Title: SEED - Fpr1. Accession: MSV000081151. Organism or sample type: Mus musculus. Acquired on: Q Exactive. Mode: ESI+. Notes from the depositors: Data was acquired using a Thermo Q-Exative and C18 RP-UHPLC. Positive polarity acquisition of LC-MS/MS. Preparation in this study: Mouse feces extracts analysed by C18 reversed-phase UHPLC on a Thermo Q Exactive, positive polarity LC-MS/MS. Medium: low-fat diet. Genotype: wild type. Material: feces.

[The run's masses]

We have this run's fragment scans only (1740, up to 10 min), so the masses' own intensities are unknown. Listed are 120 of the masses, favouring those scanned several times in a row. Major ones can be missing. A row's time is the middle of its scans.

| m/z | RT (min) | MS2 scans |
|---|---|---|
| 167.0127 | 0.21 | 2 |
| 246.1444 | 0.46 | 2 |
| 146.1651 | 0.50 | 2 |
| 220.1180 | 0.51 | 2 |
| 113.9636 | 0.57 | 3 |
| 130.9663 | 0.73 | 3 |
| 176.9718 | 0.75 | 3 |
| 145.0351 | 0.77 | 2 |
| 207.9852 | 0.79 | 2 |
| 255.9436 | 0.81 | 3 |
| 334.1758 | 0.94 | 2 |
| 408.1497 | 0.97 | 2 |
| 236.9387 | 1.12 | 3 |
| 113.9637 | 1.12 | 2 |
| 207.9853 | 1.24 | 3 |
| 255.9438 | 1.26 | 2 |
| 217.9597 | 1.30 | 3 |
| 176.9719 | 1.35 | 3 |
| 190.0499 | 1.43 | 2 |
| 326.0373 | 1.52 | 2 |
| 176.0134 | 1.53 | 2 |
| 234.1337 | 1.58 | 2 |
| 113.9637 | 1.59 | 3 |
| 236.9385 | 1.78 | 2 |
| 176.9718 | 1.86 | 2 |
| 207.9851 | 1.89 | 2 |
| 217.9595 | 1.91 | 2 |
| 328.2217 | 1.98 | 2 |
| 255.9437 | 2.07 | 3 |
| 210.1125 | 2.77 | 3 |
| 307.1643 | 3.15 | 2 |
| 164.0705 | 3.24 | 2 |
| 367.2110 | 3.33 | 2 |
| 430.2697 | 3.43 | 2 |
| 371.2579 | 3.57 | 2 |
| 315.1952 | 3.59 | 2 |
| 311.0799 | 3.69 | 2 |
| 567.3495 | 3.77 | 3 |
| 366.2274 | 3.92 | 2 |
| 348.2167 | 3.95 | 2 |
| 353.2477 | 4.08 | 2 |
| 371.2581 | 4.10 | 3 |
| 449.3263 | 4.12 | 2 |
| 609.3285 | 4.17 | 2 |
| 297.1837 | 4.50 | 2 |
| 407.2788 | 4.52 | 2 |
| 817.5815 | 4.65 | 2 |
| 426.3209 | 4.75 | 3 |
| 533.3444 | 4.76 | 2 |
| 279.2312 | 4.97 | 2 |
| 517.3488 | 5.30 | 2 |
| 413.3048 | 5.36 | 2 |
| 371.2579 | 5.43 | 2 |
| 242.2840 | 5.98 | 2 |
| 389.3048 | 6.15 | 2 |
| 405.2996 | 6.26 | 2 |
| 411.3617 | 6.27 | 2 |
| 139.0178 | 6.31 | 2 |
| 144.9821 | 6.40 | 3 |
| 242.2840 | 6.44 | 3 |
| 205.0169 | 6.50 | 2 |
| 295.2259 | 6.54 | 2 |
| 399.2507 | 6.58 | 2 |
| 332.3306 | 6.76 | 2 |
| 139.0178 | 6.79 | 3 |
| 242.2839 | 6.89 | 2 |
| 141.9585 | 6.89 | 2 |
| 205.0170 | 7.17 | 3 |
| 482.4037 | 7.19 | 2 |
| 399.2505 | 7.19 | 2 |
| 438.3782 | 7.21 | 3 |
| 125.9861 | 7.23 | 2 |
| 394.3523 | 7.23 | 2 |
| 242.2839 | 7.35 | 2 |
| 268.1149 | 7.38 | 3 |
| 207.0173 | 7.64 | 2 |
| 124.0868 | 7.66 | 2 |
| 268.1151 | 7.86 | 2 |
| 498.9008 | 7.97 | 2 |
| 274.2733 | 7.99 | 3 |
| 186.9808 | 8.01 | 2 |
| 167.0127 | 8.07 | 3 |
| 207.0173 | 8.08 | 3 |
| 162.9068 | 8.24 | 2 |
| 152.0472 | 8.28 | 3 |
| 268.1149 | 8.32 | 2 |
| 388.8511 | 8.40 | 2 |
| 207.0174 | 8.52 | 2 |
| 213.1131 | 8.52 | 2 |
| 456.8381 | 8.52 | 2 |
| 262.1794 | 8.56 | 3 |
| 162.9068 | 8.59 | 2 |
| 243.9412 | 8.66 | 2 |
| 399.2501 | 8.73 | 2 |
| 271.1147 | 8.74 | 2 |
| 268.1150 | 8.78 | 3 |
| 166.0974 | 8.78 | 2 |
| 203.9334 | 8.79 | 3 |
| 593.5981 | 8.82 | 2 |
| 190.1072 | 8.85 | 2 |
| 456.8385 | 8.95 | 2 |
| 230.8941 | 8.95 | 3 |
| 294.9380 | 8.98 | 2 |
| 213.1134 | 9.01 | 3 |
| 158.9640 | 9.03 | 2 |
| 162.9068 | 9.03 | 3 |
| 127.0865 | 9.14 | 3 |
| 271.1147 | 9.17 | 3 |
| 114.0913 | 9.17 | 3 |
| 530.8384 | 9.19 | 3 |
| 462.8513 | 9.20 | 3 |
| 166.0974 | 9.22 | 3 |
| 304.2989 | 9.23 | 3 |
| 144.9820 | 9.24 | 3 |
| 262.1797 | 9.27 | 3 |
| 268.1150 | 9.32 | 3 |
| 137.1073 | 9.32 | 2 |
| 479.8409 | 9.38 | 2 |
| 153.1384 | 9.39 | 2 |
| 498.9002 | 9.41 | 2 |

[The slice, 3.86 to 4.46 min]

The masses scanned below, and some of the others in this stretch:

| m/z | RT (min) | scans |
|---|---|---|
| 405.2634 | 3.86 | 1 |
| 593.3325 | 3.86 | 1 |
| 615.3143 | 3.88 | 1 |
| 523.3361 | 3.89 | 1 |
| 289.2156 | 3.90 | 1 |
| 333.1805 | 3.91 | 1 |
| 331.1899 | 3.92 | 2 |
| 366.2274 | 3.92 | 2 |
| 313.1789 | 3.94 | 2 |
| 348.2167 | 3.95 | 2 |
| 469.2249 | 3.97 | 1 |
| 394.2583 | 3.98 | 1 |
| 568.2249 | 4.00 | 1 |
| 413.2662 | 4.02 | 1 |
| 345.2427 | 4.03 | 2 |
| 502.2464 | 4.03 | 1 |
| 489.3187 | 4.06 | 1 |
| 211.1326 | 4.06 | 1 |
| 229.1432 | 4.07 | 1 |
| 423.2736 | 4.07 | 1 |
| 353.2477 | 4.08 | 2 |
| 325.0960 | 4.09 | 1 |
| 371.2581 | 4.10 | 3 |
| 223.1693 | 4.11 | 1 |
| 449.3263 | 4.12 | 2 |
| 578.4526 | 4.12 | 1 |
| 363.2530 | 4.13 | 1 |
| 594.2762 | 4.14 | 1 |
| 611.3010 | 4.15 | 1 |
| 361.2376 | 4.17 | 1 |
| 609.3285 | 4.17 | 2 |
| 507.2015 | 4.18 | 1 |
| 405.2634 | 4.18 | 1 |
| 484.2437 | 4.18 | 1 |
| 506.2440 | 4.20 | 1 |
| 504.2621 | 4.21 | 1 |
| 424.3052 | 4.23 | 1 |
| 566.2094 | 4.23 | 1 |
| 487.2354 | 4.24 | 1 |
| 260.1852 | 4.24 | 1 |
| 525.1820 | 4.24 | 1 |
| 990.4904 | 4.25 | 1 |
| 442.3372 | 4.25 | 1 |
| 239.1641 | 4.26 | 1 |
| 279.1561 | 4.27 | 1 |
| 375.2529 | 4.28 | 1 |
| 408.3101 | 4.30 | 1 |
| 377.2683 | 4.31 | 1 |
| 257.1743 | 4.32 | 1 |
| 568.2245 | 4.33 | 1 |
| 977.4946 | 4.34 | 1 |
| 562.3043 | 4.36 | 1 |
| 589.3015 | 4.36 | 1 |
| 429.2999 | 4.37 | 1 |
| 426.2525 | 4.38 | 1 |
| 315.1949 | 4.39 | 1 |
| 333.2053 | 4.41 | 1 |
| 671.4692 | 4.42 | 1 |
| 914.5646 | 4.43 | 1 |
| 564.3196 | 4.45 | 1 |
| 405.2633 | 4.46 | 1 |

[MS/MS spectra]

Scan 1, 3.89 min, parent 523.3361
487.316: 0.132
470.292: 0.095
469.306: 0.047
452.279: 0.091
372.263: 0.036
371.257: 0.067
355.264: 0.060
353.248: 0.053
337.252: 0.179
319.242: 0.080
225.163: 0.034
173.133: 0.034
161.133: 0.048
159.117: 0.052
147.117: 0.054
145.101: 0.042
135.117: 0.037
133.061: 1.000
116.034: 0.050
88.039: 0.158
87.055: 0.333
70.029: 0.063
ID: C28H47N2O7+; most likely C28H46N2O7 as [M+H]+. No structure assigned.
Peaks:
70.029: C3H4NO+
87.055: C3H7N2O+
88.039: C3H6NO2+
116.034: C4H6NO3+
133.061: C4H9N2O3+
145.101: C11H13+
147.117: C11H15+
159.117: C12H15+
161.133: C12H17+
355.264: C24H35O2+
371.257: C24H35O3+
452.279: C28H38NO4+
469.306: C28H41N2O4+ (loss of 3 H2O)
487.316: C28H43N2O5+ (loss of 2 H2O)

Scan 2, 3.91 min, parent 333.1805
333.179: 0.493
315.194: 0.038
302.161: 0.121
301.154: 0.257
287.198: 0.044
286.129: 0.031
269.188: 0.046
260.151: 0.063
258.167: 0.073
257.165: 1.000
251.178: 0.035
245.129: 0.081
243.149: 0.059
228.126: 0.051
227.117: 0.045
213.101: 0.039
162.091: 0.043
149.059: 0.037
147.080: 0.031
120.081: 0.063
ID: C18H25N2O4+; most likely C18H24N2O4 as [M+H]+. No structure assigned.
Peaks:
120.081: C8H10N+
162.091: C10H12NO+
227.117: C14H15N2O+
243.149: C15H19N2O+ (loss of C3H6O3)
245.129: C14H17N2O2+ (loss of C4H8O2)
257.165: C16H21N2O+ (loss of C2H4O3)
301.154: C17H21N2O3+ (loss of CH4O)
302.161: C17H22N2O3+•
333.179: C18H25N2O4+ (precursor)

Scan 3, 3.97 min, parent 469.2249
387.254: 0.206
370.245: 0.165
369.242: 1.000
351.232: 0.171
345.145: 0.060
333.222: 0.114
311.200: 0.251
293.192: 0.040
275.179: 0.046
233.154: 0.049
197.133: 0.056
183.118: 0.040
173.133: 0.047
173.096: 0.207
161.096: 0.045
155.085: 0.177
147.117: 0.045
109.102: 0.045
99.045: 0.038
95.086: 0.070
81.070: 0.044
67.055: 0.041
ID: Small ions: 155.085 C12H11+, 95.086 C7H11+.

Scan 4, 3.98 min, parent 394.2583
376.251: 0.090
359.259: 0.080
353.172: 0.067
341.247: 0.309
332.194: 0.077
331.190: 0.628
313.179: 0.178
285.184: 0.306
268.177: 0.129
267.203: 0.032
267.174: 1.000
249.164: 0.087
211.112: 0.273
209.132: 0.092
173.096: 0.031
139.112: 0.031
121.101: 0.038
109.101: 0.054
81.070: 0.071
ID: The ion is C22H36NO5+.
Peaks:
81.070: C6H9+
109.101: C8H13+
209.132: C16H17+
211.112: C15H15O+
249.164: C19H21+
267.174: C19H23O+
285.184: C19H25O2+
313.179: C20H25O3+
331.190: C20H27O4+

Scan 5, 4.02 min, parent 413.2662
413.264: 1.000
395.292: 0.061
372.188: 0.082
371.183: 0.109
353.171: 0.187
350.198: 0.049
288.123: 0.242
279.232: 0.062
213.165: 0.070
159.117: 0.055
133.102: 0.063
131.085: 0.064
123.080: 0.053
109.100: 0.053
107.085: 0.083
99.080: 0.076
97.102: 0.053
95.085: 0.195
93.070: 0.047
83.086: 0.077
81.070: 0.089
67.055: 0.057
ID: Small ions: 159.117 C12H15+, 133.102 C10H13+, 131.085 C10H11+, 123.080 C8H11O+, 107.085 C8H11+, 99.080 C6H11O+, 97.102 C7H13+, 95.085 C7H11+, 93.070 C7H9+, 83.086 C6H11+, 81.070 C6H9+, 67.055 C5H7+.

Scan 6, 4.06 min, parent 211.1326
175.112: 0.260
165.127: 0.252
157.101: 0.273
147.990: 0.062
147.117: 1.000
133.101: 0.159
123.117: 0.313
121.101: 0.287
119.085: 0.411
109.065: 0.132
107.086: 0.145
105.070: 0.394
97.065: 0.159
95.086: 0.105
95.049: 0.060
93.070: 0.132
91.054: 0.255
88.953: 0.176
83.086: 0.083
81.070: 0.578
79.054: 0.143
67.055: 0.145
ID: Level 3: related to FA 12:2;O2, with -H2O (-18.0106 Da). That gives C12H19O3+. Reads as water lost: an anhydro form, or an in-source dehydration ion of the same compound. Treat the relationship as a lead only.
Peaks:
67.055: C5H7+
79.054: C6H7+
81.070: C6H9+
83.086: C6H11+
91.054: C7H7+
93.070: C7H9+
95.049: C6H7O+
95.086: C7H11+
97.065: C6H9O+
105.070: C8H9+
107.086: C8H11+
109.065: C7H9O+
119.085: C9H11+ (loss of C3H8O3)
121.101: C9H13+ (loss of C3H6O3)
123.117: C9H15+ (loss of C3H4O3)
133.101: C10H13+ (loss of C2H6O3)
147.117: C11H15+ (loss of CH2O2 + H2O)
157.101: C12H13+ (loss of 3 H2O)
165.127: C11H17O+ (loss of CH2O2)
175.112: C12H15O+ (loss of 2 H2O)

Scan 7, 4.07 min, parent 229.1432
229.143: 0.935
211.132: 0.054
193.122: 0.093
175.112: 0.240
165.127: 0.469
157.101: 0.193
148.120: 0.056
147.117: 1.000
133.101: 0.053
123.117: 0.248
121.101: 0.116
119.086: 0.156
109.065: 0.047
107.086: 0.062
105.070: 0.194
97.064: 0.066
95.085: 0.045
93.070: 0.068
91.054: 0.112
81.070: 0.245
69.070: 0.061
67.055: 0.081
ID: C12H20O4, [M+H]+: FA 12:2;O2 or an isomer (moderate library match). Only the carbons, unsaturation and extra oxygens of the chain are known.
Peaks:
67.055: C5H7+
69.070: C5H9+
81.070: C6H9+
91.054: C7H7+
93.070: C7H9+
95.085: C7H11+
97.064: C6H9O+
105.070: C8H9+
107.086: C8H11+
109.065: C7H9O+
119.086: C9H11+
121.101: C9H13+
123.117: C9H15+
133.101: C10H13+
147.117: C11H15+
157.101: C12H13+
165.127: C11H17O+ (loss of CH2O2 + H2O)
175.112: C12H15O+ (loss of 3 H2O)
193.122: C12H17O2+ (loss of 2 H2O)
229.143: C12H21O4+ (precursor)

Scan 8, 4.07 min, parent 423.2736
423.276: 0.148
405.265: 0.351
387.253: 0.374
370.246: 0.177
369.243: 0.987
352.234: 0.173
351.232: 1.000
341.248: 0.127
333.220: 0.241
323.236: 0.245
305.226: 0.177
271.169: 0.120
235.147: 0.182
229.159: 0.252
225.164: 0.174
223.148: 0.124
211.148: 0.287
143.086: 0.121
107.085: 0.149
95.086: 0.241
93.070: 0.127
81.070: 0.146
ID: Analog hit: a known compound | CCC(CO)OC(=O)CCC(C)C1CCC2C3C(=O)CC4CC(O)CCC4(C)C3CC(=O)C12C | [M+H]+ | delta -54.0470 | -C4H6. So [M+H]+ of C24H38O6. The scaffold is a hypothesis.
Peaks:
93.070: C7H9+
95.086: C7H11+
107.085: C8H11+
143.086: C11H11+
211.148: C16H19+
223.148: C17H19+
229.159: C16H21O+
305.226: C23H29+
323.236: C23H31O+
333.220: C24H29O+
341.248: C23H33O2+
351.232: C24H31O2+
369.243: C24H33O3+ (loss of 3 H2O)
387.253: C24H35O4+ (loss of 2 H2O)
405.265: C24H37O5+ (loss of H2O)
423.276: C24H39O6+ (precursor)

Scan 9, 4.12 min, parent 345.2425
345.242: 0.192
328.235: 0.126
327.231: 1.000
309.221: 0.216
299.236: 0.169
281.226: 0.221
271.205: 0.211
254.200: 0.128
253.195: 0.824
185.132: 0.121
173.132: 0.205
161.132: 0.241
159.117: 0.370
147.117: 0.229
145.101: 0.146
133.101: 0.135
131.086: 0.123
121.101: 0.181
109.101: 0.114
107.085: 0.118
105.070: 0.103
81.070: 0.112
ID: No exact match. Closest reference: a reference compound, CC1(C(=O)O)CCCC2(C)C1CCC13CC(CCC21)C1(CO)OC31 ([M+H-H2O]+ 317.2111), shifted by +28.0313 (+C2H4). That gives C22H33O3+. The formula is firmer than the structure.
Peaks:
81.070: C6H9+
105.070: C8H9+
107.085: C8H11+
109.101: C8H13+
121.101: C9H13+
131.086: C10H11+
133.101: C10H13+
145.101: C11H13+
147.117: C11H15+
159.117: C12H15+
161.132: C12H17+
173.132: C13H17+
185.132: C14H17+
253.195: C19H25+ (loss of C3H8O3)
271.205: C19H27O+ (loss of C3H6O2)
281.226: C21H29+ (loss of CH2O2 + H2O)
299.236: C21H31O+ (loss of CH2O2)
309.221: C22H29O+ (loss of 2 H2O)
327.231: C22H31O2+ (loss of H2O)
345.242: C22H33O3+ (precursor)

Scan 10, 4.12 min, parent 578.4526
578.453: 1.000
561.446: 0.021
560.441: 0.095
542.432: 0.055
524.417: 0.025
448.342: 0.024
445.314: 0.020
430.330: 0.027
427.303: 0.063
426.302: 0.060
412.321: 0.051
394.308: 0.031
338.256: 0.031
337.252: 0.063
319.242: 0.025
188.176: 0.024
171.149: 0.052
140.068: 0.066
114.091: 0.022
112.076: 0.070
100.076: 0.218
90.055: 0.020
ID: C33H60N3O5+; most likely C33H59N3O5 as [M+H]+. No structure assigned. Likely class: Steroids and steroid derivatives.
Peaks:
90.055: C3H8NO2+
100.076: C5H10NO+
112.076: C6H10NO+
114.091: C6H12NO+
171.149: C9H19N2O+
188.176: C9H22N3O+
427.303: C22H41N3O5+•
448.342: C27H46NO4+
524.417: C30H56N2O5+•
542.432: C33H56N3O3+ (loss of 2 H2O)
560.441: C33H58N3O4+ (loss of H2O)
578.453: C33H60N3O5+ (precursor)
Ranked candidates for C33H59N3O5 [M+H]+:
CC(=O)NCCCCNCCCNC(=O)CCC(C)C1CCC2C3C(O)C(O)C4CC(O)CCC4(C)C3CCC12C, p=12%
N-acetyl-spermidine-CA, CC(=O)NCCCCNCCCNC(=O)CCC(C)C1CCC2C3C(O)CC4CC(O)CCC4(C)C3CC(O)C12C, p=9%
CC(=O)NCCCNCCCCNC(=O)CCC(C)C1CCC2C3C(O)CC4CC(O)CCC4(C)C3CC(O)C12C (in silico), p=3%
other, p=76%

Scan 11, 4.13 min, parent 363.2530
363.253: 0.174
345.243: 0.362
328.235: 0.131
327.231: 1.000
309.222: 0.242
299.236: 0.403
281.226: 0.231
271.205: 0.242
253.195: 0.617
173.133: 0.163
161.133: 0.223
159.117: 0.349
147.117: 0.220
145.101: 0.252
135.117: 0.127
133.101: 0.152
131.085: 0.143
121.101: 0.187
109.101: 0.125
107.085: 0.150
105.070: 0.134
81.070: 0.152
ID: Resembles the [M+H-H2O]+ spectrum of aphidicolin (CC1(CO)C(O)CCC2(C)C1CCC1CC3CC12CCC3(O)CO, m/z 321.2424); the precursor differs by +C2H2O. That gives C22H35O4+. Treat the relationship as a lead only.
Peaks:
81.070: C6H9+
105.070: C8H9+
107.085: C8H11+
109.101: C8H13+
121.101: C9H13+
131.085: C10H11+
133.101: C10H13+
135.117: C10H15+
145.101: C11H13+
147.117: C11H15+
159.117: C12H15+
161.133: C12H17+
173.133: C13H17+
299.236: C21H31O+ (loss of CH2O2 + H2O)
309.222: C22H29O+ (loss of 3 H2O)
327.231: C22H31O2+ (loss of 2 H2O)
345.243: C22H33O3+ (loss of H2O)
363.253: C22H35O4+ (precursor)

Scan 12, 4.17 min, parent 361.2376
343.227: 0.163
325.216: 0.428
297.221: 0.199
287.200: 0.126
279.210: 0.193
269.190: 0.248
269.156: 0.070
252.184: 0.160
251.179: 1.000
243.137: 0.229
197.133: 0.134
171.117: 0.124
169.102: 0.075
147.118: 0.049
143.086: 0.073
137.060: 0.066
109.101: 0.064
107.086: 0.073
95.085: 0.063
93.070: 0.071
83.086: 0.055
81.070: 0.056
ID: The ion is C22H33O4+.
Peaks:
81.070: C6H9+
83.086: C6H11+
93.070: C7H9+
95.085: C7H11+
107.086: C8H11+
109.101: C8H13+
137.060: C8H9O2+
143.086: C11H11+
147.118: C11H15+
169.102: C13H13+
171.117: C13H15+
243.137: C16H19O2+
251.179: C19H23+
269.190: C19H25O+ (loss of C3H8O3)
279.210: C21H27+
287.200: C19H27O2+ (loss of C3H6O2)
297.221: C21H29O+ (loss of CH2O2 + H2O)
325.216: C22H29O2+ (loss of 2 H2O)
343.227: C22H31O3+ (loss of H2O)

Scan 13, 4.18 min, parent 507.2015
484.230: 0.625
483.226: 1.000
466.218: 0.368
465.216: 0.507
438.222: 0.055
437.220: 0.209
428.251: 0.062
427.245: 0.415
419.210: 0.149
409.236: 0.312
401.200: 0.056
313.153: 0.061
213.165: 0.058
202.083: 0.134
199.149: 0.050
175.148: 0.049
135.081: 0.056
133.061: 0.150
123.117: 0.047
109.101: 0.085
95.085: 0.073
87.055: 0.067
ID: The ion is C24H36NaO8S+. A better scan would help confirm this. Much of the strong signal is not assigned to this ion.

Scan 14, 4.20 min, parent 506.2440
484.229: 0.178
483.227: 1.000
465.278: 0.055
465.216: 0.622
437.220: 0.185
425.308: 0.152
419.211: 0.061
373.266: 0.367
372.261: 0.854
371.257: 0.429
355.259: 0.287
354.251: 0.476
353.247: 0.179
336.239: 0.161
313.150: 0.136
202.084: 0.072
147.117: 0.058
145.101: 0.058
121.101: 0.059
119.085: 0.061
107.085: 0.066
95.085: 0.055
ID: Small ions: 147.117 C11H15+, 145.101 C11H13+, 121.101 C9H13+, 119.085 C9H11+, 107.085 C8H11+, 95.085 C7H11+.

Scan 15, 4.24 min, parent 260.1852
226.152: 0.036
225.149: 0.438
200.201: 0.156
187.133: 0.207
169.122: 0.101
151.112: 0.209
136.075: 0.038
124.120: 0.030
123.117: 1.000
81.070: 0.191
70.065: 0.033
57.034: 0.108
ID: The ion is C13H26NO4+.
Peaks:
57.034: C3H5O+
81.070: C6H9+
123.117: C9H15+
151.112: C10H15O+
169.122: C10H17O2+ (loss of C3H9NO2)
187.133: C10H19O3+ (loss of C3H7NO)
225.149: C13H21O3+ (loss of H2O + NH3)

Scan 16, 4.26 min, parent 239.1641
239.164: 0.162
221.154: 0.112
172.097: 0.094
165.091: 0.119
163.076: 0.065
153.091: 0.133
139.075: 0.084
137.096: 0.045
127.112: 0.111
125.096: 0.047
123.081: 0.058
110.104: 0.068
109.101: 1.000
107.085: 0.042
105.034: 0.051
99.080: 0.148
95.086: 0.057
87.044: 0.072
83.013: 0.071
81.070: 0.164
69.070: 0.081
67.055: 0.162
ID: The ion is C14H23O3+.
Peaks:
67.055: C5H7+
69.070: C5H9+
81.070: C6H9+
83.013: C4H3O2+
87.044: C4H7O2+
95.086: C7H11+
99.080: C6H11O+
105.034: C7H5O+
107.085: C8H11+
109.101: C8H13+
123.081: C8H11O+
125.096: C8H13O+
127.112: C8H15O+
137.096: C9H13O+
139.075: C8H11O2+
153.091: C9H13O2+ (loss of C5H10O)
165.091: C10H13O2+ (loss of C4H10O)
221.154: C14H21O2+ (loss of H2O)
239.164: C14H23O3+ (precursor)

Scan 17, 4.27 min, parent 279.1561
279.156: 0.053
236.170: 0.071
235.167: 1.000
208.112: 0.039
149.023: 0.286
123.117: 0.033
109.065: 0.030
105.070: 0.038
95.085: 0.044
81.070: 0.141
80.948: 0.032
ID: Best ion formula, uncertain: C14H24NaO4+.
Peaks:
81.070: C6H9+
95.085: C7H11+
235.167: C13H24NaO2+ (loss of CO2)
279.156: C14H24NaO4+ (precursor)

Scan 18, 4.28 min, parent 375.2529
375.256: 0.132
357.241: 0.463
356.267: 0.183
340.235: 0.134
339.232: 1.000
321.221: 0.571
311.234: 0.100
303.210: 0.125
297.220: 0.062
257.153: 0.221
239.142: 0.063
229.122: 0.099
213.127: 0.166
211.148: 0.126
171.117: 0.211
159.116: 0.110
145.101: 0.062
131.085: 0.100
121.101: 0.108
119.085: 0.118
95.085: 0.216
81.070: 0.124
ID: The ion is C23H35O4+.
Peaks:
81.070: C6H9+
95.085: C7H11+
119.085: C9H11+
121.101: C9H13+
131.085: C10H11+
145.101: C11H13+
159.116: C12H15+
171.117: C13H15+
211.148: C16H19+
213.127: C15H17O+
229.122: C15H17O2+
257.153: C17H21O2+
303.210: C23H27+
321.221: C23H29O+ (loss of 3 H2O)
339.232: C23H31O2+ (loss of 2 H2O)
375.256: C23H35O4+ (precursor)
Ranked candidates:
CC(CC(=O)O)C1CCC2C3C(=O)CC4CC(O)CCC4(C)C3CC(O)C12C as [M+H-H2O]+, p=40%
CC12CCC(O)CC1CCC1C2CC(O)C2(C)C(C3=CC(=O)OC3)CCC12 as [M+H]+, p=7%
Digitoxigenin, CC12CCC(O)CC1CCC1C2CCC2(C)C(C3=CC(=O)OC3)CCC12O as [M+H]+, p=4%
CC12CCC(O)CC1CC(=O)C1C2CC(O)C2(C)C(CCCC(=O)O)CCC12 as [M+H-H2O]+, p=3%
other, p=46%

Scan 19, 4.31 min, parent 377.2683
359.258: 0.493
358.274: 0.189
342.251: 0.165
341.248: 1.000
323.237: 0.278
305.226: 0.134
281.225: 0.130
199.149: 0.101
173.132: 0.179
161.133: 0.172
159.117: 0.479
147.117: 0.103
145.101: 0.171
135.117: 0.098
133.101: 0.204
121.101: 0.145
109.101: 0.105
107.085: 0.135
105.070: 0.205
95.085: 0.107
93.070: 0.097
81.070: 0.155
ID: The ion is C23H37O4+. Likely class: Steroids and steroid derivatives.
Peaks:
81.070: C6H9+
93.070: C7H9+
95.085: C7H11+
105.070: C8H9+
107.085: C8H11+
109.101: C8H13+
121.101: C9H13+
133.101: C10H13+
135.117: C10H15+
145.101: C11H13+
147.117: C11H15+
159.117: C12H15+
161.133: C12H17+
173.132: C13H17+
199.149: C15H19+
305.226: C23H29+
323.237: C23H31O+ (loss of 3 H2O)
341.248: C23H33O2+ (loss of 2 H2O)
359.258: C23H35O3+ (loss of H2O)

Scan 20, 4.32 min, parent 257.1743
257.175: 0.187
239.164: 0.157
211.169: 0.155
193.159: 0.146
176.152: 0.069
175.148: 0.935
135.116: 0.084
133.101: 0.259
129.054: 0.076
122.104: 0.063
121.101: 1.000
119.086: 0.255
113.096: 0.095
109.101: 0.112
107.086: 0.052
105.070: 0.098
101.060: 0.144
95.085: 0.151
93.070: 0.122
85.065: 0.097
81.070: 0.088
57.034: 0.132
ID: Level 3: related to the [M+H]+ ion of Dodecanedioic acid, O=C(O)CCCCCCCCCCC(=O)O, with +C2H2 (+26.0157 Da). Formula C14H24O4, [M+H]+. The formula is firmer than the structure.
Peaks:
57.034: C3H5O+
81.070: C6H9+
85.065: C5H9O+
93.070: C7H9+
95.085: C7H11+
101.060: C5H9O2+
105.070: C8H9+
107.086: C8H11+
109.101: C8H13+
119.086: C9H11+
121.101: C9H13+
133.101: C10H13+
135.116: C10H15+
175.148: C13H19+
193.159: C13H21O+ (loss of CH2O2 + H2O)
211.169: C13H23O2+ (loss of CH2O2)
239.164: C14H23O3+ (loss of H2O)
257.175: C14H25O4+ (precursor)

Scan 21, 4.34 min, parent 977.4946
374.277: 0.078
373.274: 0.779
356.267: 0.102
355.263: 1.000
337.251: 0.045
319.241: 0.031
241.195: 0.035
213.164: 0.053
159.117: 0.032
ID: The ion is C48H81O16S2+.
Peaks:
213.164: C16H21+
337.251: C24H33O+
355.263: C24H35O2+
373.274: C24H37O3+
Ranked candidates for C24H40O8S [2M+H]+:
Cholic acid 3-sulfate, CC(CCC(=O)O)C1CCC2C3C(O)CC4CC(OS(=O)(=O)O)CCC4(C)C3CC(O)C12C, p=13%
other, p=87%

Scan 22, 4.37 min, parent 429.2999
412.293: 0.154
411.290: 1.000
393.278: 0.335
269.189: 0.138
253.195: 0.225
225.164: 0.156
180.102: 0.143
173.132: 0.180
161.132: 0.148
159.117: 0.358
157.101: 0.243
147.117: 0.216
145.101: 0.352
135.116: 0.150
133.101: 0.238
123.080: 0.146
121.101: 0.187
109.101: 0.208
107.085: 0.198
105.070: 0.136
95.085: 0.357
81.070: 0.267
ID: Level 3: related to the [M+H-H2O]+ ion of Gitoxigenin, CC12CCC(O)CC1CCC1C2CCC2(C)C(C3=CC(=O)OC3)C(O)CC12O, with +C4H8 (+56.0626 Da). That gives C27H41O4+. The scaffold is a hypothesis.
Peaks:
81.070: C6H9+
95.085: C7H11+
105.070: C8H9+
107.085: C8H11+
109.101: C8H13+
121.101: C9H13+
123.080: C8H11O+
133.101: C10H13+
135.116: C10H15+
145.101: C11H13+
147.117: C11H15+
157.101: C12H13+
159.117: C12H15+
161.132: C12H17+
173.132: C13H17+
225.164: C17H21+
253.195: C19H25+
393.278: C27H37O2+ (loss of 2 H2O)
411.290: C27H39O3+ (loss of H2O)

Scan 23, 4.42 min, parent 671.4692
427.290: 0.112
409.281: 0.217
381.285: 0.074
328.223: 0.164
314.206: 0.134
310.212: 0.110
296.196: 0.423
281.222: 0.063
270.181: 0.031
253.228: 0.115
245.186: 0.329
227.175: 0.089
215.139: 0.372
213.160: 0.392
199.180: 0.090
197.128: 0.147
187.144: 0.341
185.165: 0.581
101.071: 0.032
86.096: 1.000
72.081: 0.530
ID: C33H63N6O8+; most likely C33H62N6O8 as [M+H]+. No structure assigned.
Peaks:
72.081: C4H10N+
86.096: C5H12N+
185.165: C10H21N2O+
187.144: C9H19N2O2+
197.128: C10H17N2O2+
199.180: C11H23N2O+
213.160: C11H21N2O2+
215.139: C10H19N2O3+
227.175: C12H23N2O2+
245.186: C12H25N2O3+
253.228: C15H29N2O+
281.222: C16H29N2O2+
296.196: C15H26N3O3+
310.212: C16H28N3O3+
314.206: C15H28N3O4+
328.223: C16H30N3O4+
409.281: C21H37N4O4+
427.290: C21H39N4O5+

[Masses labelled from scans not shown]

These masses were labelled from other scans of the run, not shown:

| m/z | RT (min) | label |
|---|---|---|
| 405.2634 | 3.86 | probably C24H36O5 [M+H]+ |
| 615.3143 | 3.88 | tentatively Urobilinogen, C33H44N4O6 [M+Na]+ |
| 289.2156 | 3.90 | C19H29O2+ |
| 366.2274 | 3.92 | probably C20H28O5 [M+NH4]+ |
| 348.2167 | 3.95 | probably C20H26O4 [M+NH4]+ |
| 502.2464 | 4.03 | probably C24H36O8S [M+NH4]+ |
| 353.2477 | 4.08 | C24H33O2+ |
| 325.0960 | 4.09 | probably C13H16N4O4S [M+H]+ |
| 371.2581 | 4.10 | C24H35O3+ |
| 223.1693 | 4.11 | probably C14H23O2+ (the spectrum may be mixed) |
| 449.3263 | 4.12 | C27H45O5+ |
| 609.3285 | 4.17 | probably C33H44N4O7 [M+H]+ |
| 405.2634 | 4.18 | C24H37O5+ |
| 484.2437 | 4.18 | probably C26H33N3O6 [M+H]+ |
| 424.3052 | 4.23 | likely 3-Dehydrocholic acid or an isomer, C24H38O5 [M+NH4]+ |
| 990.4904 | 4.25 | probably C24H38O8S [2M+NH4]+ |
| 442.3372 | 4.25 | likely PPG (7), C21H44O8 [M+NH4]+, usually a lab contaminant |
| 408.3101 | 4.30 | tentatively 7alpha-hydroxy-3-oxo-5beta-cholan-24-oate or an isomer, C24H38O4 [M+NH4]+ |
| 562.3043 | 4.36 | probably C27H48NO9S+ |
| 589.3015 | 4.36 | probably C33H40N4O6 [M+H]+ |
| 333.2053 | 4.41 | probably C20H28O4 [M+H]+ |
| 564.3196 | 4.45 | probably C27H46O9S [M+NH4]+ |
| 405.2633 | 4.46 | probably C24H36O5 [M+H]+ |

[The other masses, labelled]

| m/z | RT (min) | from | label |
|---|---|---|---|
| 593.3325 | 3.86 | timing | probably [M+H]+ of the molecule that gives 615.3143 (tentatively Urobilinogen) |
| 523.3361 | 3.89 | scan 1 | probably C28H46N2O7 [M+H]+ |
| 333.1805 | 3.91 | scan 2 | probably C18H24N2O4 [M+H]+ |
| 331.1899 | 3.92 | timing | probably [M+H-H2O]+ of the molecule that gives 366.2274 (C20H28O5) |
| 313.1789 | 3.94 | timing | probably [M+H-2H2O]+ of the molecule that gives 366.2274 (C20H28O5) |
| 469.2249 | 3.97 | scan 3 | unknown |
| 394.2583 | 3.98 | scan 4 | C22H36NO5+ |
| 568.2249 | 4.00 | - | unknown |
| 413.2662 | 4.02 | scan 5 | unknown |
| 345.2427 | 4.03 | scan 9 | C22H33O3+ |
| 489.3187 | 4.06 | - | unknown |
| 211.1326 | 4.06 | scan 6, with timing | probably [M+H-H2O]+ of the molecule that gives 229.1432 (tentatively FA 12:2;O2 or an isomer) |
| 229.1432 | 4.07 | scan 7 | tentatively FA 12:2;O2 or an isomer, C12H20O4 [M+H]+ |
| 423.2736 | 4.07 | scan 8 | probably C24H38O6 [M+H]+ |
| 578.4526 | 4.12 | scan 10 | probably C33H59N3O5 [M+H]+ |
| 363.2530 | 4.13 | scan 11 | C22H35O4+ |
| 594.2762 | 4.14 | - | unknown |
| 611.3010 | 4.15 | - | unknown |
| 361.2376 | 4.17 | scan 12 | C22H33O4+ |
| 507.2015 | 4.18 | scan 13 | probably C24H36NaO8S+ (the spectrum may be mixed) |
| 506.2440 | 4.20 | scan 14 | unknown |
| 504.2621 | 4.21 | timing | probably [M+NH4]+ of the molecule that gives 990.4904 (C24H38O8S) |
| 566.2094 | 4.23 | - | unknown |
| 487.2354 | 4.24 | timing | probably [M+H]+ of the molecule that gives 990.4904 (C24H38O8S) |
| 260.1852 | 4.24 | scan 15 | C13H26NO4+ |
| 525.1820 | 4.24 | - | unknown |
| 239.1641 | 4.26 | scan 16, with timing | probably [M+H-H2O]+ of the molecule that gives 257.1743 (C14H24O4) |
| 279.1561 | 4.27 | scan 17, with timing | probably [M+Na]+ of the molecule that gives 257.1743 (C14H24O4) |
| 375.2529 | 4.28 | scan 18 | C23H35O4+ |
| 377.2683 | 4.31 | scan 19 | C23H37O4+ |
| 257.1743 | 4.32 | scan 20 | probably C14H24O4 [M+H]+ |
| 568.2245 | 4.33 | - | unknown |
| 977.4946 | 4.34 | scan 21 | C48H81O16S2+ |
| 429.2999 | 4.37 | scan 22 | C27H41O4+ |
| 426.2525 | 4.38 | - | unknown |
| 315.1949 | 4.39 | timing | probably [M+H-H2O]+ of the molecule that gives 333.2053 (C20H28O4) |
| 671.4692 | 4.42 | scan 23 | probably C33H62N6O8 [M+H]+ |
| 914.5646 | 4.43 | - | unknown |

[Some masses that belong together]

- At 3.88 min, 2 masses probably come from one molecule, tentatively Urobilinogen (C33H44N4O6): 615.3143 [M+Na]+ and 593.3325 [M+H]+.
- At 3.92 min, 3 masses probably come from one molecule, C20H28O5: 366.2274 [M+NH4]+, 331.1899 [M+H-H2O]+ and 313.1789 [M+H-2H2O]+.
- At 4.07 min, 2 masses probably come from one molecule, tentatively FA 12:2;O2 or an isomer (C12H20O4): 229.1432 [M+H]+ and 211.1326 [M+H-H2O]+.
- At 4.25 min, 3 masses probably come from one molecule, C24H38O8S: 990.4904 [2M+NH4]+, 487.2354 [M+H]+ and 504.2621 [M+NH4]+.
- At 4.32 min, 3 masses probably come from one molecule, C14H24O4: 257.1743 [M+H]+, 279.1561 [M+Na]+ and 239.1641 [M+H-H2O]+.
- At 4.41 min, 2 masses probably come from one molecule, C20H28O4: 333.2053 [M+H]+ and 315.1949 [M+H-H2O]+.